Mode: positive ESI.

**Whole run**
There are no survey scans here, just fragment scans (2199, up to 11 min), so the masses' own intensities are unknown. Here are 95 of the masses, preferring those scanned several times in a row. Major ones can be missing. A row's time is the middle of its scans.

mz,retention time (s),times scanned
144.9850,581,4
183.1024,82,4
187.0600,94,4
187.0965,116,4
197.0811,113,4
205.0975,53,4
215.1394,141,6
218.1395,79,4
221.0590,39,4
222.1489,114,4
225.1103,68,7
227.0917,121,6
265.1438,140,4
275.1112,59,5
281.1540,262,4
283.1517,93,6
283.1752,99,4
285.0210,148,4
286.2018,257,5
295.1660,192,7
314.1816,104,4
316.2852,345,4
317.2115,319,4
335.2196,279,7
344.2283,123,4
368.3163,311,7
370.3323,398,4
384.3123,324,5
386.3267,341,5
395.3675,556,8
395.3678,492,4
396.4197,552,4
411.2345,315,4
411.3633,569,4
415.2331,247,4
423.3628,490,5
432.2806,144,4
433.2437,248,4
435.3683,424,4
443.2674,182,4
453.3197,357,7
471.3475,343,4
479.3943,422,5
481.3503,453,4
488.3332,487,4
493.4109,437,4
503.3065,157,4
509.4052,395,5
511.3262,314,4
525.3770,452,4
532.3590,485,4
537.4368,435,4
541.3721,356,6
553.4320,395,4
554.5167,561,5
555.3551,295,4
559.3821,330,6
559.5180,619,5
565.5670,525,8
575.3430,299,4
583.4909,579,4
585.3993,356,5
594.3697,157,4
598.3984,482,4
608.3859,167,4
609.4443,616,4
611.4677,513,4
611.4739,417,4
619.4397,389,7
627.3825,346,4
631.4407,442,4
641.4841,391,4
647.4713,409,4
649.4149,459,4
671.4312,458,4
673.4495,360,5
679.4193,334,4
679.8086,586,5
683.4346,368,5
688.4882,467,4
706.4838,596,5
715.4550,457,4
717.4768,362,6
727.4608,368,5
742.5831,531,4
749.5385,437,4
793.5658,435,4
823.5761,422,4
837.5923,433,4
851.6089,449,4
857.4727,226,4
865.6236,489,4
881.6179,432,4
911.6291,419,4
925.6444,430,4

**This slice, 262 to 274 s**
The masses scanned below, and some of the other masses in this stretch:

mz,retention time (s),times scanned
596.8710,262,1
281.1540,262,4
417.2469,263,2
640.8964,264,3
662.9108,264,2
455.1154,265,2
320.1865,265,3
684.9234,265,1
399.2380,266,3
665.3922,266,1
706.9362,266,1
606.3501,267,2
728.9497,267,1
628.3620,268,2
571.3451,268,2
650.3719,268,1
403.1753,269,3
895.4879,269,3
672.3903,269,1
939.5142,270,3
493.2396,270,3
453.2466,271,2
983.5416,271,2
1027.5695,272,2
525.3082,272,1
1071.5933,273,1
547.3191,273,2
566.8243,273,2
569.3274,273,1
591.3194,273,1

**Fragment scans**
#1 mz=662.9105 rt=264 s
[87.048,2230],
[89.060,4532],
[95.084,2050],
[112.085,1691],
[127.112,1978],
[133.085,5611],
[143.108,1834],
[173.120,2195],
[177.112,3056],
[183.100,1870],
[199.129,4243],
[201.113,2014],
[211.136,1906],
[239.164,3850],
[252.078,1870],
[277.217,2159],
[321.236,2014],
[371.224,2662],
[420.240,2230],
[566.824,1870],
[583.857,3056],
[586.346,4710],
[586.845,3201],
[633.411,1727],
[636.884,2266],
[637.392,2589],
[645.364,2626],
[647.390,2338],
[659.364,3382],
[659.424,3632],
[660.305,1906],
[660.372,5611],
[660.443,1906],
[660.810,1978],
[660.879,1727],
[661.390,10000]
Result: Small ions: 127.112 C8H15O+, 89.060 C4H9O2+. Often a marker: 89.060 (polyethylene glycol unit); isomers are possible.

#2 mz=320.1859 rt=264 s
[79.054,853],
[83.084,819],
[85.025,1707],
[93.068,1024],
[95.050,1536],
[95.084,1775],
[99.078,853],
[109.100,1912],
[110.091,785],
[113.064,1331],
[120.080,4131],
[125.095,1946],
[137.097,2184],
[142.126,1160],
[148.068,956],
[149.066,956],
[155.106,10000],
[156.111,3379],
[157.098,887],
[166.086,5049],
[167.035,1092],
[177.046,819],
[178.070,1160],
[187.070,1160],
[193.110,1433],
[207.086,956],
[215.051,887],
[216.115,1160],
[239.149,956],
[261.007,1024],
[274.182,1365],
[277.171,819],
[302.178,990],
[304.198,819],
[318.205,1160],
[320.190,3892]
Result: Ion C18H26NO4+, likely [M+H]+ of C18H25NO4; structure open. Confidence 0.83.
Peaks:
  m/z 216.115 C14H16O2+•
  m/z 193.110 C11H15NO2+•
  m/z 166.086 C9H12NO2+
  m/z 155.106 C9H15O2+
  m/z 137.097 C9H13O+
  m/z 125.095 C8H13O+
  m/z 120.080 C8H10N+
  m/z 109.100 C8H13+
  m/z 79.054 C6H7+

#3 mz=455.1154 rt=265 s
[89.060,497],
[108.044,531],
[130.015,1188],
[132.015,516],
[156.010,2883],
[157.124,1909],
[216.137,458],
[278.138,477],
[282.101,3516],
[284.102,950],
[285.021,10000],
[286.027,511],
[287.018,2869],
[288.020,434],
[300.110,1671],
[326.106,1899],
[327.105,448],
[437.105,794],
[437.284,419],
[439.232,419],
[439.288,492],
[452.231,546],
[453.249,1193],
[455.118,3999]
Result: Ion C19H24ClN4O5S+, likely [M+H]+ of C19H23ClN4O5S; structure open. Confidence 0.79.
Possible structures for C19H23ClN4O5S [M+H]+ (probability):
  O=C(O)CCCCCCCC(=O)Nc1ccc(S(=O)(=O)Nc2ccc(Cl)nn2)cc1 (in silico) (0.18)
  none of these (0.82)
Peaks:
  m/z 455.118 precursor
  m/z 437.105 C19H22ClN4O4S+ loss of H2O
  m/z 300.110 C13H19ClN3O3+
  m/z 287.018 C9H8ClN4O5+
  m/z 285.021 C10H10ClN4O2S+
  m/z 284.102 C15H14N3O3+
  m/z 282.101 C15H19ClO3+•
  m/z 278.138 C15H20NO4+
  m/z 156.010 C6H6NO2S+
  m/z 108.044 C6H6NO+

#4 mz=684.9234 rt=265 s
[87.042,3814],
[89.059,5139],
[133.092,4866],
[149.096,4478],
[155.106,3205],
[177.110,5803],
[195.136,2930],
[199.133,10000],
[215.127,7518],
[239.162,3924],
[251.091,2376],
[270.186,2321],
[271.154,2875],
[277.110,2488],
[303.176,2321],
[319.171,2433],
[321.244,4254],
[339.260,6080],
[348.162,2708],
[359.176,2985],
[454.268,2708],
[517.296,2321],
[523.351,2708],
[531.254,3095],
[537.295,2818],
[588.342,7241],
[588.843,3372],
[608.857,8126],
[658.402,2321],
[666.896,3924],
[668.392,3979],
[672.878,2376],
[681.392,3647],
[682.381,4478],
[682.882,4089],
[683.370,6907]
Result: Small ions: 155.106 C9H15O2+, 149.096 C10H13O+, 89.059 C4H9O2+. Often a marker: 89.059 (polyethylene glycol unit); isomers are possible.

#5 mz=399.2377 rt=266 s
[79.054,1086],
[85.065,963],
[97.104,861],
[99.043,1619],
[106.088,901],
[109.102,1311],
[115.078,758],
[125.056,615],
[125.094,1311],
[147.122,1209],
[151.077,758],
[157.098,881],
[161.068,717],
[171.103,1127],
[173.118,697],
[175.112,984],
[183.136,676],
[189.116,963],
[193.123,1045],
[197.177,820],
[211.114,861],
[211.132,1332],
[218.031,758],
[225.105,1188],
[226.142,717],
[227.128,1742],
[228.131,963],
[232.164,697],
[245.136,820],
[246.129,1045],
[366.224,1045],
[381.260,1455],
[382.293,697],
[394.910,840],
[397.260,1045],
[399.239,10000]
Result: Ion formula probably C21H35O7+.

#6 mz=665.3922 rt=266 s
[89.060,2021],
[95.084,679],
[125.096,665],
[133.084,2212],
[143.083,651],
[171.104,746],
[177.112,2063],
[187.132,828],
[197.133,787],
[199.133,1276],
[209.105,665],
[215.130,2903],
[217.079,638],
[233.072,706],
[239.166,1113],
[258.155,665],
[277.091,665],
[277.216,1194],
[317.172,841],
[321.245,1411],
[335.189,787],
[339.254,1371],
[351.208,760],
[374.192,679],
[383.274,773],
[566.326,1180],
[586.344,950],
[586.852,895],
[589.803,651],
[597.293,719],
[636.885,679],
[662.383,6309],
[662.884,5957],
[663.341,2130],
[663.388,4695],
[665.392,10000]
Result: Small ions: 125.096 C8H13O+, 89.060 C4H9O2+. Often a marker: 89.060 (polyethylene glycol unit); isomers are possible.

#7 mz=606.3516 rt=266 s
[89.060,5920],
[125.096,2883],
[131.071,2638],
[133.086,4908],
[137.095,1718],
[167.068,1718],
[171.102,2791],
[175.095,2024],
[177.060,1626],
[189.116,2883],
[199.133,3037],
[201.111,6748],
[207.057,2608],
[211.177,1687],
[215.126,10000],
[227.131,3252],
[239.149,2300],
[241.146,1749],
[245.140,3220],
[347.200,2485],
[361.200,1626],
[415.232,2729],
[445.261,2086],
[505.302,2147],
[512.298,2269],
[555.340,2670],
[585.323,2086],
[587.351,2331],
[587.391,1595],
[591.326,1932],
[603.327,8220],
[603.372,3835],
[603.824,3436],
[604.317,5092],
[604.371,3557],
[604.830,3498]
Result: Small ions: 133.086 C6H13O3+, 125.096 C8H13O+, 89.060 C4H9O2+. Often a marker: 133.086 (polyethylene glycol unit), 89.060 (polyethylene glycol unit); isomers are possible.

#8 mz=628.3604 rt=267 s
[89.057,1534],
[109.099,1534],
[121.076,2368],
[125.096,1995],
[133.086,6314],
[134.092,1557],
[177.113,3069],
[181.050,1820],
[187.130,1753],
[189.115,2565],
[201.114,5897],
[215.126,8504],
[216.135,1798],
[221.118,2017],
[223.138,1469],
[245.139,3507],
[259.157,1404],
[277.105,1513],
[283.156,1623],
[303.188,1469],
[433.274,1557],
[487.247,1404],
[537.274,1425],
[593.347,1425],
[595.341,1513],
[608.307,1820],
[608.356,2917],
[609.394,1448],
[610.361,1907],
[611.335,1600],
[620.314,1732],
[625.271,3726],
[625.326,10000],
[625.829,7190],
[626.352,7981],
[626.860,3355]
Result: Small ions: 133.086 C6H13O3+, 125.096 C8H13O+, 121.076 C7H9N2+. Often a marker: 133.086 (polyethylene glycol unit); isomers are possible.

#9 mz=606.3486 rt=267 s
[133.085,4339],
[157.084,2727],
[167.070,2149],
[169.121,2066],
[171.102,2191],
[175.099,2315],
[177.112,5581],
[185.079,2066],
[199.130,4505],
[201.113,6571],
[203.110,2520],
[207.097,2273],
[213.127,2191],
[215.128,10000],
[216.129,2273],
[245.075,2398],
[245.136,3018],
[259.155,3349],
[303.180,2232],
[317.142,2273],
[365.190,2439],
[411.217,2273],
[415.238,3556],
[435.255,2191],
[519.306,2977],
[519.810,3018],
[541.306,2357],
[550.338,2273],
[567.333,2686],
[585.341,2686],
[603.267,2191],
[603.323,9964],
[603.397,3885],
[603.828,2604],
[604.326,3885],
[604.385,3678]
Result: Small ions: 171.102 C9H15O3+, 167.070 C9H11O3+.

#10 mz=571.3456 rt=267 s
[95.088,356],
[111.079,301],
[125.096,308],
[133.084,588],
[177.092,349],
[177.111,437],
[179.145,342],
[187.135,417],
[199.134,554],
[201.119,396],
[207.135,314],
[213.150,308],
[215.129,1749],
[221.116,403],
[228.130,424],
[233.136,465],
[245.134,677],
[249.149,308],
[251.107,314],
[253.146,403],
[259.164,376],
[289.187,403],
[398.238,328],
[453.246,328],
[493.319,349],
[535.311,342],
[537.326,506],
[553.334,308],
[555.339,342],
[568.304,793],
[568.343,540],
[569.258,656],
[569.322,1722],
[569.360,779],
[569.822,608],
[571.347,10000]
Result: Losses from the precursor: H2O to 553.334. Small ions: 125.096 C8H13O+.

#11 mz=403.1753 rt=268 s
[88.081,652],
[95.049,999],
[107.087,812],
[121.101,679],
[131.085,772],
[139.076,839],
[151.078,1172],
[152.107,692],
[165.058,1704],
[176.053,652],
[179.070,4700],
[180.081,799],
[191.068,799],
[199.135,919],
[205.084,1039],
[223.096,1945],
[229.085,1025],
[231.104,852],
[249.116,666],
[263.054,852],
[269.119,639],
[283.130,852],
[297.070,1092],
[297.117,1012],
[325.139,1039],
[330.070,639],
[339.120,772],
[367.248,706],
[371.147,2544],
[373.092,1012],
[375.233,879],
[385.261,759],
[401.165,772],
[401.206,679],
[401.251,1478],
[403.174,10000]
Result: Ion C22H27O7+, likely [M+H]+ of C22H26O7; structure open.

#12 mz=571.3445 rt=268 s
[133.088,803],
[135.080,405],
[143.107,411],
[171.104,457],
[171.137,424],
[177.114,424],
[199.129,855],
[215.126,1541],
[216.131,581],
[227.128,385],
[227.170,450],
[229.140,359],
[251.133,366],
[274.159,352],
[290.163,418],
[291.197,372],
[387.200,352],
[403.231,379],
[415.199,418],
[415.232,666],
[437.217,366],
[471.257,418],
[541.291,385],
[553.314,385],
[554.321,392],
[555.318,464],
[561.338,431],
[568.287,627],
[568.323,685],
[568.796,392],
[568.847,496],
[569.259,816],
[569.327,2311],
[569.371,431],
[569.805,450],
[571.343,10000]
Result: Small ions: 143.107 C8H15O2+, 135.080 C9H11O+.

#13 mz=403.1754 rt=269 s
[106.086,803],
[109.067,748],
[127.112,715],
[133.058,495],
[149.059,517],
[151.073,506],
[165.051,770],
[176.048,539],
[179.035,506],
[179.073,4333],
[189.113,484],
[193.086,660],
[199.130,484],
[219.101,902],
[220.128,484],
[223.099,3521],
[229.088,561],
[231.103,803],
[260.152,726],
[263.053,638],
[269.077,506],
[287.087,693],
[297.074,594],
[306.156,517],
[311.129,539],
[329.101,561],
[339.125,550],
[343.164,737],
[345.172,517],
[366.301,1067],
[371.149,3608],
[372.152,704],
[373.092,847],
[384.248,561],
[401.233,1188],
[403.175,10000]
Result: Ion C22H27O7+, likely [M+H]+ of C22H26O7; structure open.

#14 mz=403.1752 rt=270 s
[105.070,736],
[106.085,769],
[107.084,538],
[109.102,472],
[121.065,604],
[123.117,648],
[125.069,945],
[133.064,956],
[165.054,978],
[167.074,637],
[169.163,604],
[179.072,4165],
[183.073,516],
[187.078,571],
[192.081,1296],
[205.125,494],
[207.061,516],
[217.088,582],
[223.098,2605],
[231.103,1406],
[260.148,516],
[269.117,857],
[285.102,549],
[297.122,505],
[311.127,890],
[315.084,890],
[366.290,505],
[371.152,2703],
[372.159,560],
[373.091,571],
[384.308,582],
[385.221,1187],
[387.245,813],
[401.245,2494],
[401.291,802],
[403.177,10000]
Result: Ion C22H27O7+, likely [M+H]+ of C22H26O7; structure open.

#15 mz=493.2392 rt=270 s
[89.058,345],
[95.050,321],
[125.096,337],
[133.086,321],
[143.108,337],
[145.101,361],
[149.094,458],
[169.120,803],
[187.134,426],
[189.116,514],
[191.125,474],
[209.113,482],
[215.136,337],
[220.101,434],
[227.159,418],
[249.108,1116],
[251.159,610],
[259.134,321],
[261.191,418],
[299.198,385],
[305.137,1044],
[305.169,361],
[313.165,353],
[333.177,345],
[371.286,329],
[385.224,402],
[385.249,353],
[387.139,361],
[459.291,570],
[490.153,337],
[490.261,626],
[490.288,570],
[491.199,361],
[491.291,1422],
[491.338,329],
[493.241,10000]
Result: Small ions: 145.101 C11H13+, 133.086 C6H13O3+, 125.096 C8H13O+. Often a marker: 133.086 (polyethylene glycol unit); isomers are possible.

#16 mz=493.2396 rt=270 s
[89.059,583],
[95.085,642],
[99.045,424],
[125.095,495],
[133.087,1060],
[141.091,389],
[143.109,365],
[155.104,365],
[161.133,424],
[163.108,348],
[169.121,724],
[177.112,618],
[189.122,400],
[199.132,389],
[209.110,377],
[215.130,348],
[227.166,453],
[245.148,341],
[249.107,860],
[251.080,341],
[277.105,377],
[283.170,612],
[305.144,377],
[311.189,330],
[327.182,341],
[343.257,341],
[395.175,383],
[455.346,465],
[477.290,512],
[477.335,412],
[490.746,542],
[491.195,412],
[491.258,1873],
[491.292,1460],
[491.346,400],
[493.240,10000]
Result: Small ions: 141.091 C8H13O2+, 95.085 C7H11+, 89.059 C4H9O2+. Often a marker: 89.059 (polyethylene glycol unit); isomers are possible.

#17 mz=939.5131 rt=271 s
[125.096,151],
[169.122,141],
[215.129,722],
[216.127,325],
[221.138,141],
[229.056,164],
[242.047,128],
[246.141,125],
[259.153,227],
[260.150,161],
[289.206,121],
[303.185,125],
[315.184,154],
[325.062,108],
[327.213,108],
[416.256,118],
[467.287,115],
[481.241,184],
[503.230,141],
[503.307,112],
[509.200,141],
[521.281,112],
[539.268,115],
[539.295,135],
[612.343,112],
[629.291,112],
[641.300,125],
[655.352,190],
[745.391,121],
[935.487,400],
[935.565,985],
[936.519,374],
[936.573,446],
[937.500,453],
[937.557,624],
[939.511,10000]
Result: Small ions: 169.122 C10H17O2+, 125.096 C8H13O+.

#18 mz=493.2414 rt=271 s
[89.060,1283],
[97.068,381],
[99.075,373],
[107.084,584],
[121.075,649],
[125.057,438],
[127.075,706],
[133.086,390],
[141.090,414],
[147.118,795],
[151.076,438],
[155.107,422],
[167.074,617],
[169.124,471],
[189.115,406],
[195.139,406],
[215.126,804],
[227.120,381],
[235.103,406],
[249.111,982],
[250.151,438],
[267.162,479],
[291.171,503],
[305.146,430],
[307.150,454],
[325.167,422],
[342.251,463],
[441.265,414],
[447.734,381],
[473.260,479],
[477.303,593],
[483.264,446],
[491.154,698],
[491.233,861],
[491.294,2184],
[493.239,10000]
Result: Ion formula probably C24H38NaO9+. Another ion of the same compound would help confirm this.

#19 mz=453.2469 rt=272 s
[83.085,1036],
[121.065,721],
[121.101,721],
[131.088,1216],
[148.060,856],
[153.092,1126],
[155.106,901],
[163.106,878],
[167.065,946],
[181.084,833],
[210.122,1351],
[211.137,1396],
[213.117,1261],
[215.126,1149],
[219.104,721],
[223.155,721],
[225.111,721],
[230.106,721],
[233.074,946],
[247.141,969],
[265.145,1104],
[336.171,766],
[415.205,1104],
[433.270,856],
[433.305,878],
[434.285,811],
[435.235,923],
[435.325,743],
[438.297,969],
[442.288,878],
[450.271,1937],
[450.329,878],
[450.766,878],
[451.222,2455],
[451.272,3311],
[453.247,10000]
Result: Losses from the precursor: H2O to 435.235. Small ions: 148.060 C5H10NO4+, 121.101 C9H13+, 121.065 C8H9O+.

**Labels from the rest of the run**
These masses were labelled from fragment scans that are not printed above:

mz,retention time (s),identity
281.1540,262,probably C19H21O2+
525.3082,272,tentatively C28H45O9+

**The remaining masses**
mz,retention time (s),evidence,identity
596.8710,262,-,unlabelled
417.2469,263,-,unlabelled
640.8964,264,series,"probably an ethoxylated polymer, one of a series 44.026 Da apart in neutral mass"
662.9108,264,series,"probably an ethoxylated polymer, one of a series 44.026 Da apart in neutral mass"
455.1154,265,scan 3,probably C19H23ClN4O5S [M+H]+
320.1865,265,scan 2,probably C18H25NO4 [M+H]+
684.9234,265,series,"probably an ethoxylated polymer, one of a series 44.026 Da apart in neutral mass"
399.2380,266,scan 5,tentatively C21H35O7+
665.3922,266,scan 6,unlabelled
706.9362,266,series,"probably an ethoxylated polymer, one of a series 44.026 Da apart in neutral mass"
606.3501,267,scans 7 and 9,unlabelled
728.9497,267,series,"probably an ethoxylated polymer, one of a series 44.026 Da apart in neutral mass"
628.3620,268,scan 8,unlabelled
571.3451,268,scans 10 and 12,unlabelled
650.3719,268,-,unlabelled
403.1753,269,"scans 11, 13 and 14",probably C22H26O7 [M+H]+
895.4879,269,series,"probably an ethoxylated polymer, one of a series 44.026 Da apart in neutral mass"
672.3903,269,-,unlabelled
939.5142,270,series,"probably an ethoxylated polymer, one of a series 44.026 Da apart in neutral mass"
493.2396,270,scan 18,tentatively C24H38NaO9+
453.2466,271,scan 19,unlabelled
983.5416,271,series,"probably an ethoxylated polymer, one of a series 44.026 Da apart in neutral mass"
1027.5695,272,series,"probably an ethoxylated polymer, one of a series 44.026 Da apart in neutral mass"
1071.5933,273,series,"probably an ethoxylated polymer, one of a series 44.026 Da apart in neutral mass"
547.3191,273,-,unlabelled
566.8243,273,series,"probably an ethoxylated polymer, one of a series 44.026 Da apart in neutral mass"
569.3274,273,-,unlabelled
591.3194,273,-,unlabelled